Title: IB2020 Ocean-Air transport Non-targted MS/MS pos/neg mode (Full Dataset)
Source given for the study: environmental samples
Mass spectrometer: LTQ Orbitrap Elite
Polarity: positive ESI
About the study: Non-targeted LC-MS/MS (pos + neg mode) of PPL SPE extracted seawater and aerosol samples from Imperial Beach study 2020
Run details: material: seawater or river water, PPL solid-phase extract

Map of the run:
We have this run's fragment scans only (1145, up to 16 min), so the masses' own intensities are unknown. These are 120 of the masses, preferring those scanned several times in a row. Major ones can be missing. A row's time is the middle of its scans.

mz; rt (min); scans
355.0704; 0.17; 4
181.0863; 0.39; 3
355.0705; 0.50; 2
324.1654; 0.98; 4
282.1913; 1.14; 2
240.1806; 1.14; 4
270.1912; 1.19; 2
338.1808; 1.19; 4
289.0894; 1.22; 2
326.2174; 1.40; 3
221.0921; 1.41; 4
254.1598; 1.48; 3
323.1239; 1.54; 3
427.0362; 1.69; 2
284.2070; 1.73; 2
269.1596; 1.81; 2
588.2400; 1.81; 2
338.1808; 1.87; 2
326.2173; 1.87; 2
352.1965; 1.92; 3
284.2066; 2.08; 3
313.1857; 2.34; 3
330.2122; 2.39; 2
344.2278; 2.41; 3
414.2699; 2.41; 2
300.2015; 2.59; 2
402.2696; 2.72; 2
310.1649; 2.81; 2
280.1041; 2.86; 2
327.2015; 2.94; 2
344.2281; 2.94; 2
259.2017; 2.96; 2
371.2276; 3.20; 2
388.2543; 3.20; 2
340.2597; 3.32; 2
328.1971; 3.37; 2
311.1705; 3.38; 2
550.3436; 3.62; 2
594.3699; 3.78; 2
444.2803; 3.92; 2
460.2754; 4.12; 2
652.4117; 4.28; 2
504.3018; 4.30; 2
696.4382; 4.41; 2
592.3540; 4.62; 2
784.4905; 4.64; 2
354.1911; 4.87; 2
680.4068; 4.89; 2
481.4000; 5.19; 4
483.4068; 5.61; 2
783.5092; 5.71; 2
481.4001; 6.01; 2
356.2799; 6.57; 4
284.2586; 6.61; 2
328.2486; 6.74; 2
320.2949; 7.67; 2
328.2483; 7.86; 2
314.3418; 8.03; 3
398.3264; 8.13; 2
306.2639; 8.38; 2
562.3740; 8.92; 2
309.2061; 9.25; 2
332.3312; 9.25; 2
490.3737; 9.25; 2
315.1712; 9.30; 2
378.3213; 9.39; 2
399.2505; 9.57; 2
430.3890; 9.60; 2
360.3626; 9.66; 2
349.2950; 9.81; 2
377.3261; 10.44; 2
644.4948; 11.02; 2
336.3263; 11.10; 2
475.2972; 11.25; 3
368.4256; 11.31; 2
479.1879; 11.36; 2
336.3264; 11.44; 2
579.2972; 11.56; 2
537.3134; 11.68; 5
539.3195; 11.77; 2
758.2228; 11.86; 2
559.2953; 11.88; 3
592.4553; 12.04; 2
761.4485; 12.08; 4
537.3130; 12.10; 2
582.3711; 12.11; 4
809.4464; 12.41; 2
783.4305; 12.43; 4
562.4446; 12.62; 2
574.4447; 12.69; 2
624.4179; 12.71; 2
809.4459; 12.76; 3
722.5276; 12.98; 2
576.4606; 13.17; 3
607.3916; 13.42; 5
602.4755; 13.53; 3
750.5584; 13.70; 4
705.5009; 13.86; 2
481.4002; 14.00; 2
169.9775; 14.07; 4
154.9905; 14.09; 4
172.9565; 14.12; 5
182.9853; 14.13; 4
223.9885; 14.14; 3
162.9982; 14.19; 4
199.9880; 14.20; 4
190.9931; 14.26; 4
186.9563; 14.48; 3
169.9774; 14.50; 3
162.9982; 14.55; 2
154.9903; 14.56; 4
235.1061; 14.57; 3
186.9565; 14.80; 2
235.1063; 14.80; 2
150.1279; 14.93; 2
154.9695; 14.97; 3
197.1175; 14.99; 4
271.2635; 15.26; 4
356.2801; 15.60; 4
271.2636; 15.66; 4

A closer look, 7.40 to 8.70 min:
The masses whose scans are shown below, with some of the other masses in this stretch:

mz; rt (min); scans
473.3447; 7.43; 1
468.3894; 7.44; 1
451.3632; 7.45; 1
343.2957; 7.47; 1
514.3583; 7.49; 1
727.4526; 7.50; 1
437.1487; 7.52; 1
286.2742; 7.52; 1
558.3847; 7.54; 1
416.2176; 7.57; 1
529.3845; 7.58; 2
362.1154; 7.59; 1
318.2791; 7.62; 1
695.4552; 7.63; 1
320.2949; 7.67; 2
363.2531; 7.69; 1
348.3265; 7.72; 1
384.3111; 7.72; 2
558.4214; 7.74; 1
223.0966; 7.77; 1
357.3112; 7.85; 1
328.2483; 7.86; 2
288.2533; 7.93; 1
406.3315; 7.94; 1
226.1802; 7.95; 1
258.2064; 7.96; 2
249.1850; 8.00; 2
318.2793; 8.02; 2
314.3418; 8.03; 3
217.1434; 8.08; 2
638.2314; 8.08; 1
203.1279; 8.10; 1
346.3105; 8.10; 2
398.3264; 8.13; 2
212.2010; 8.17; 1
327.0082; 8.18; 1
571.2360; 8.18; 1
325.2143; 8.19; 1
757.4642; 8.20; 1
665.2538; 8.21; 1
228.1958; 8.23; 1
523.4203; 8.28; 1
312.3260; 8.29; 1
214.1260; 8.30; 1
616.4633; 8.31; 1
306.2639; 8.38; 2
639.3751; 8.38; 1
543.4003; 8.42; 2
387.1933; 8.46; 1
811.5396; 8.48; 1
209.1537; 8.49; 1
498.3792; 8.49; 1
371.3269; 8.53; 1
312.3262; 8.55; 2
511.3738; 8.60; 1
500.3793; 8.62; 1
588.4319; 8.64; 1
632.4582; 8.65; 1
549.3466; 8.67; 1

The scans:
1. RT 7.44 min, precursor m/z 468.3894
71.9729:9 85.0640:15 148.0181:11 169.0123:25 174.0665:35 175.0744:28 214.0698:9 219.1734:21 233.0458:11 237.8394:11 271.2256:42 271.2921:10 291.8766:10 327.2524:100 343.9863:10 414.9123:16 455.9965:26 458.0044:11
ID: Tentative composition C24H54NO7+. This ion alone may not settle the call.

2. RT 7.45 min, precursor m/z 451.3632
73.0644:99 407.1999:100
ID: The ion is C24H51O7+. This scan alone may not settle the call.

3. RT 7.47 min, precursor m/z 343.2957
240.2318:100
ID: The ion is C19H39N2O3+. Estimated probability 0.98. Class: Carboxylic acids and derivatives. This scan alone may not settle the call.
Peak formulas, by exact mass:
- 240.2318 C15H30NO+

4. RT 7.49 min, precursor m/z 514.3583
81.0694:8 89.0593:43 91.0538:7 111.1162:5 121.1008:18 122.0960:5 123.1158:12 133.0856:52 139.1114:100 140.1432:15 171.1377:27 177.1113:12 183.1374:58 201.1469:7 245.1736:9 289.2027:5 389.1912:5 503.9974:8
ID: Tentative composition C24H52NO10+. Estimated probability 0.51.
Peak formulas, by exact mass:
- 245.1736 C13H25O4+
- 183.1374 C11H19O2+
- 177.1113 C8H17O4+
- 171.1377 C10H19O2+
- 140.1432 C9H18N+
- 139.1114 C9H15O+
- 133.0856 C6H13O3+
- 123.1158 C9H15+
- 122.0960 C8H12N+
- 121.1008 C9H13+
- 111.1162 C8H15+
- 91.0538 C7H7+
- 89.0593 C4H9O2+
- 81.0694 C6H9+

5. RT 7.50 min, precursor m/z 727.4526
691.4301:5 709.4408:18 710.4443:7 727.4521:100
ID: C41H63N2O9+; most likely C41H62N2O9 as [M+H]+. No structure assigned. Estimated probability 0.76.
Peak formulas, by exact mass:
- 727.4521 C41H63N2O9+ precursor
- 709.4408 C41H61N2O8+ (loss of H2O)
- 691.4301 C41H59N2O7+ (loss of 2 H2O)

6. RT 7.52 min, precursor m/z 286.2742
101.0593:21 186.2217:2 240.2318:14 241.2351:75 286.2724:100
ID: Tentative composition C17H36NO2+.

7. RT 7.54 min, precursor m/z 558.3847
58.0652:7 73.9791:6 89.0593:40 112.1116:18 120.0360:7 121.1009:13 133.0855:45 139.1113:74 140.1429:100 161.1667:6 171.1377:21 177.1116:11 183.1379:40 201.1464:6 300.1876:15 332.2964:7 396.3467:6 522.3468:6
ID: Tentative composition C26H56NO11+. Estimated probability 0.51.
Peak formulas, by exact mass:
- 396.3467 C24H46NO3+
- 183.1379 C11H19O2+
- 177.1116 C8H17O4+
- 171.1377 C10H19O2+
- 139.1113 C9H15O+
- 133.0855 C6H13O3+
- 121.1009 C9H13+
- 89.0593 C4H9O2+

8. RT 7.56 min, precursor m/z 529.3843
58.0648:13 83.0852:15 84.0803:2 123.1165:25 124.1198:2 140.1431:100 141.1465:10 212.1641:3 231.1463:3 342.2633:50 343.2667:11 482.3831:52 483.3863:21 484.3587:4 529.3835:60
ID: Tentative composition C28H53N2O7+. Estimated probability 0.58.
Peak formulas, by exact mass:
- 529.3835 C28H53N2O7+ precursor
- 342.2633 C19H36NO4+
- 140.1431 C9H18N+
- 123.1165 C9H15+
- 83.0852 C6H11+
- 58.0648 C3H8N+

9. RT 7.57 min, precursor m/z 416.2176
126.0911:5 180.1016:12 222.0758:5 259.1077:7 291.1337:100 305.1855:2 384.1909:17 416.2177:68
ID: C22H30N3O5+; most likely C22H29N3O5 as [M+H]+. No structure assigned. Estimated probability 0.85.
Peak formulas, by exact mass:
- 416.2177 C22H30N3O5+ precursor
- 384.1909 C21H26N3O4+ (loss of CH4O)
- 291.1337 C15H19N2O4+
- 259.1077 C14H15N2O3+
- 222.0758 C11H12NO4+
- 180.1016 C10H14NO2+
- 126.0911 C7H12NO+

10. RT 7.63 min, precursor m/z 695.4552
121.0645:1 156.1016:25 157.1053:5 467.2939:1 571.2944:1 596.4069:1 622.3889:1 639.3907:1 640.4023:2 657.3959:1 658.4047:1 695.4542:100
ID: Tentative composition C33H68NaO13+. This ion alone may not settle the call.

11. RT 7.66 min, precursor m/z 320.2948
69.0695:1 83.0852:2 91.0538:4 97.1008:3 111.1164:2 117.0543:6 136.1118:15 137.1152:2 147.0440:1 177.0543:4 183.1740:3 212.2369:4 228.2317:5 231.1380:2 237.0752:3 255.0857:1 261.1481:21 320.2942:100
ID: Tentative composition C21H38NO+.

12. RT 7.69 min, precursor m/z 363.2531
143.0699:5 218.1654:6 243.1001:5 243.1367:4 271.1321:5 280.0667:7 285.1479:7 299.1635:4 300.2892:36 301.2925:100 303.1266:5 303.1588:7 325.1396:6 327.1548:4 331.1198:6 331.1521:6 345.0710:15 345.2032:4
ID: Tentative composition C22H35O4+.

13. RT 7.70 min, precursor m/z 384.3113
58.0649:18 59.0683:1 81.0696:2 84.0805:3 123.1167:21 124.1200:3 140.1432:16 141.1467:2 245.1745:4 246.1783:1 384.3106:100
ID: The ion is C22H42NO4+. Estimated probability 1.00.
Peak formulas, by exact mass:
- 384.3106 C22H42NO4+ precursor
- 245.1745 C13H25O4+
- 140.1432 C9H18N+
- 123.1167 C9H15+
- 84.0805 C5H10N+
- 81.0696 C6H9+
- 58.0649 C3H8N+

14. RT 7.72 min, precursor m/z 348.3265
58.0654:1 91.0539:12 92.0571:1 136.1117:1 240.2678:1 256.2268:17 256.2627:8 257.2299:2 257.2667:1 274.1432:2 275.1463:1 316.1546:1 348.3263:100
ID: C23H42NO+; most likely C23H42NO as [M]+. No structure assigned.

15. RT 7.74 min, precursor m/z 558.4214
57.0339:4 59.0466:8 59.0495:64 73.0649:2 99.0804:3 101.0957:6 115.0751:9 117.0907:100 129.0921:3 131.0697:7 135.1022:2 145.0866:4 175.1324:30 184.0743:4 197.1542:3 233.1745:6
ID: Tentatively PPG (9), CC(O)COC(C)COC(C)COC(C)COC(C)COC(C)COC(C)COC(C)COC(C)CO (C27H56O10, [M+NH4]+). Estimated probability 0.70.
Peak formulas, by exact mass:
- 233.1745 C12H25O4+
- 175.1324 C9H19O3+
- 131.0697 C6H11O3+
- 117.0907 C6H13O2+
- 115.0751 C6H11O2+
- 101.0957 C6H13O+
- 59.0495 C3H7O+
- 57.0339 C3H5O+
Candidates for C27H56O10 [M+NH4]+, with the chance of each:
- 0.70 PPG (9), CC(O)COC(C)COC(C)COC(C)COC(C)COC(C)COC(C)COC(C)COC(C)CO
- 0.30 something else

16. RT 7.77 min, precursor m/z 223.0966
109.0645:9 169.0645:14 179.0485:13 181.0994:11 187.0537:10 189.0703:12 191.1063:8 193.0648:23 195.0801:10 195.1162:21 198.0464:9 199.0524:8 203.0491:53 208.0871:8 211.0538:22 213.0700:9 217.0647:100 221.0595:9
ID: The ion is C12H15O4+. This scan alone may not settle the call.

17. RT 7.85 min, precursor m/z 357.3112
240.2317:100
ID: The ion is C20H41N2O3+. Estimated probability 0.99. Class: Carboxylic acids and derivatives.
Peak formulas, by exact mass:
- 240.2317 C15H30NO+

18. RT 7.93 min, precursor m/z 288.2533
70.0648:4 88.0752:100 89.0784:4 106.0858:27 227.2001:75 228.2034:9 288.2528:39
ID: [M+H]+ of C16H33NO3; a weak lead is Lauryl diethanolamide, CCCCCCCCCCCC(=O)N(CCO)CCO or something close to it. Estimated probability 0.61. Class: Fatty Acyls.
Peak formulas, by exact mass:
- 288.2528 C16H34NO3+ precursor
- 227.2001 C14H27O2+ (loss of C2H7NO)
- 106.0858 C4H12NO2+
- 88.0752 C4H10NO+
- 70.0648 C4H8N+

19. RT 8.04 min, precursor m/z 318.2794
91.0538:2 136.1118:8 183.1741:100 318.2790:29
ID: The ion is C21H36NO+. Estimated probability 1.00.
Peak formulas, by exact mass:
- 318.2790 C21H36NO+ precursor
- 183.1741 C12H23O+
- 136.1118 C9H14N+

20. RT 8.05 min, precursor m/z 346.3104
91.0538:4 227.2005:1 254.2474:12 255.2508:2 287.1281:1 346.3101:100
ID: [M]+ of C23H40NO; a weak lead is CC(=O)CCCCCCCCCCCC[N+](C)(C)Cc1ccccc1 or something close to it. Estimated probability 0.51. Class: Benzene and substituted derivatives.
Peak formulas, by exact mass:
- 346.3101 C23H40NO+ precursor
- 254.2474 C16H32NO+ (loss of C7H8)
- 91.0538 C7H7+

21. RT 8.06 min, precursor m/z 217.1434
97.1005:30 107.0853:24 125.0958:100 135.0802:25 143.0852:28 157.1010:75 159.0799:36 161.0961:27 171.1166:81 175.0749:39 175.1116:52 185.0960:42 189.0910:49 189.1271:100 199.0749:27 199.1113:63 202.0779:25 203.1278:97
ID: C11H21O4+; most likely C11H20O4 as [M+H]+. No structure assigned.

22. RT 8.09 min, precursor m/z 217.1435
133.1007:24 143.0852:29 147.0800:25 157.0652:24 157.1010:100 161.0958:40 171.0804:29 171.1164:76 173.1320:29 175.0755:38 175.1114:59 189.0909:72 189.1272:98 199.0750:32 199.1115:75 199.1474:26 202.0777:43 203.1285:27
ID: C11H21O4+; most likely C11H20O4 as [M+H]+. No structure assigned.

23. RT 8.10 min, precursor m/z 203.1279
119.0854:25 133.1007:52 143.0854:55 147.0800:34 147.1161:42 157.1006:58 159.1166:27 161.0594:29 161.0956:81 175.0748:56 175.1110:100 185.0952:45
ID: The ion is C10H19O4+. May be an in-source fragment.

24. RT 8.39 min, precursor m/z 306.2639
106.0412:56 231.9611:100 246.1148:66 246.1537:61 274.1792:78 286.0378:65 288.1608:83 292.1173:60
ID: Tentative composition C16H36NO4+. This scan alone may not settle the call.

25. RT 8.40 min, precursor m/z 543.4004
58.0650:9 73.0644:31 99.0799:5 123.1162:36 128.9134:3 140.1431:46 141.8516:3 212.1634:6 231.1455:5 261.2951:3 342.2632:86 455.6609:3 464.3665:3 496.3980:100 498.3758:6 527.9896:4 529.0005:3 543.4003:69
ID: Tentative composition C29H55N2O7+. This ion alone may not settle the call. Estimated probability 0.54.
Peak formulas, by exact mass:
- 543.4003 C29H55N2O7+ precursor
- 342.2632 C19H36NO4+
- 212.1634 C12H22NO2+
- 140.1431 C9H18N+
- 123.1162 C9H15+
- 99.0799 C6H11O+
- 73.0644 C4H9O+
- 58.0650 C3H8N+

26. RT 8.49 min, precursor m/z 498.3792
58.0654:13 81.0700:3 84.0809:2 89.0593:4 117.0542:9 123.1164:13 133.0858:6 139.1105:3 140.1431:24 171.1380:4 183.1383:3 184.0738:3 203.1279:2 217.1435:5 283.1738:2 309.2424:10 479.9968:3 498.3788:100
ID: Ranked ion formulas (unconfirmed): C28H52NO6+, score 0.81. If C28H52NO6+: assigned ions: 309.2424 C19H33O3+, 217.1435 C11H21O4+, 203.1279 C10H19O4+, 183.1383 C11H19O2+, 171.1380 C10H19O2+, 140.1431 C9H18N+, 139.1105 C9H15O+, 123.1164 C9H15+, 117.0542 C5H9O3+, 84.0809 C5H10N+, 81.0700 C6H9+, 58.0654 C3H8N+.

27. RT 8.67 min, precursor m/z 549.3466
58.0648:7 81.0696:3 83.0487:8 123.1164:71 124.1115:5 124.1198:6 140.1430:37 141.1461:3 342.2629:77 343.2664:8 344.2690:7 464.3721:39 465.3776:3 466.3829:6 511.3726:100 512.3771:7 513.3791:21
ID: By mass alone: 140.1430 C9H18N+, 124.1115 C8H14N+, 123.1164 C9H15+, 83.0487 C5H7O+, 58.0648 C3H8N+.

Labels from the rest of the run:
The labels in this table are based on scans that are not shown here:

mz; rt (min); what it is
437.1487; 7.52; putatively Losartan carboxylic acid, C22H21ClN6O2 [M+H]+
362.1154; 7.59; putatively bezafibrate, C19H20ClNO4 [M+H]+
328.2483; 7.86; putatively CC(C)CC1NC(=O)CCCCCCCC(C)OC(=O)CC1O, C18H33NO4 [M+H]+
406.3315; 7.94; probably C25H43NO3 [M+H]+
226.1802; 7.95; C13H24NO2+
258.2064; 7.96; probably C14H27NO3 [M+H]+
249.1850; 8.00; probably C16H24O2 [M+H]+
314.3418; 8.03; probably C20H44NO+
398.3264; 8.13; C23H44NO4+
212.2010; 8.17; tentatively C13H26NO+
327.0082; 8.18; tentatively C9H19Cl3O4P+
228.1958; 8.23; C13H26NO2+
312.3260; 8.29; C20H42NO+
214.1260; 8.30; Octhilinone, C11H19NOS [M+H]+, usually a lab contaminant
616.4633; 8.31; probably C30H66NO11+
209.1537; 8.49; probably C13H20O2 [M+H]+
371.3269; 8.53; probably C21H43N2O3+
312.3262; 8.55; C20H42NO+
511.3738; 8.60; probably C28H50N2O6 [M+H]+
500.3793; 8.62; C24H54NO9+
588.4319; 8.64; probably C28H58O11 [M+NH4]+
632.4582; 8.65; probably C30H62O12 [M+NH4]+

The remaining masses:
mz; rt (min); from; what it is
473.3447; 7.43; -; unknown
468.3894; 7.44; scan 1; tentatively C24H54NO7+
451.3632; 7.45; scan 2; probably C24H51O7+
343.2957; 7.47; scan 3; probably C19H39N2O3+
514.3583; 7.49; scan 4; tentatively C24H52NO10+
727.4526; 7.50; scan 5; probably C41H62N2O9 [M+H]+
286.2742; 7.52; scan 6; tentatively C17H36NO2+
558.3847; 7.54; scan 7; tentatively C26H56NO11+
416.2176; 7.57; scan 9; probably C22H29N3O5 [M+H]+
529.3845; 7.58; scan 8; tentatively C28H53N2O7+
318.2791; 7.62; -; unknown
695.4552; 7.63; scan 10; tentatively C33H68NaO13+
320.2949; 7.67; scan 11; tentatively C21H38NO+
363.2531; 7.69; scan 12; tentatively C22H35O4+
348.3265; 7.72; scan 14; probably C23H42NO [M]+
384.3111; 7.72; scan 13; C22H42NO4+
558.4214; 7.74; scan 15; tentatively PPG (9), C27H56O10 [M+NH4]+, usually a lab contaminant
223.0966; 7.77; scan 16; probably C12H15O4+
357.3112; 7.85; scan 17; C20H41N2O3+
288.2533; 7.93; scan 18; tentatively Lauryl diethanolamide or an isomer, C16H33NO3 [M+H]+, usually a lab contaminant
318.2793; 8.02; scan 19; C21H36NO+
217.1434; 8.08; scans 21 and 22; probably C11H20O4 [M+H]+
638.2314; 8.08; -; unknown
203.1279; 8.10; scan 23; probably C10H19O4+
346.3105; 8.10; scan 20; tentatively CC(=O)CCCCCCCCCCCC[N+](C)(C)Cc1ccccc1 or an isomer, C23H40NO [M]+, usually a lab contaminant
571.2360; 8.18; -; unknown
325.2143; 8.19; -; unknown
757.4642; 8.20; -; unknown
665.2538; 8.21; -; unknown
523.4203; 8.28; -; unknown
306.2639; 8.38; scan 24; tentatively C16H36NO4+
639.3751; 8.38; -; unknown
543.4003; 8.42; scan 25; tentatively C29H55N2O7+
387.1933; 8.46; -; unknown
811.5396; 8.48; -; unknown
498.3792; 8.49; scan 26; unknown
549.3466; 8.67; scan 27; unknown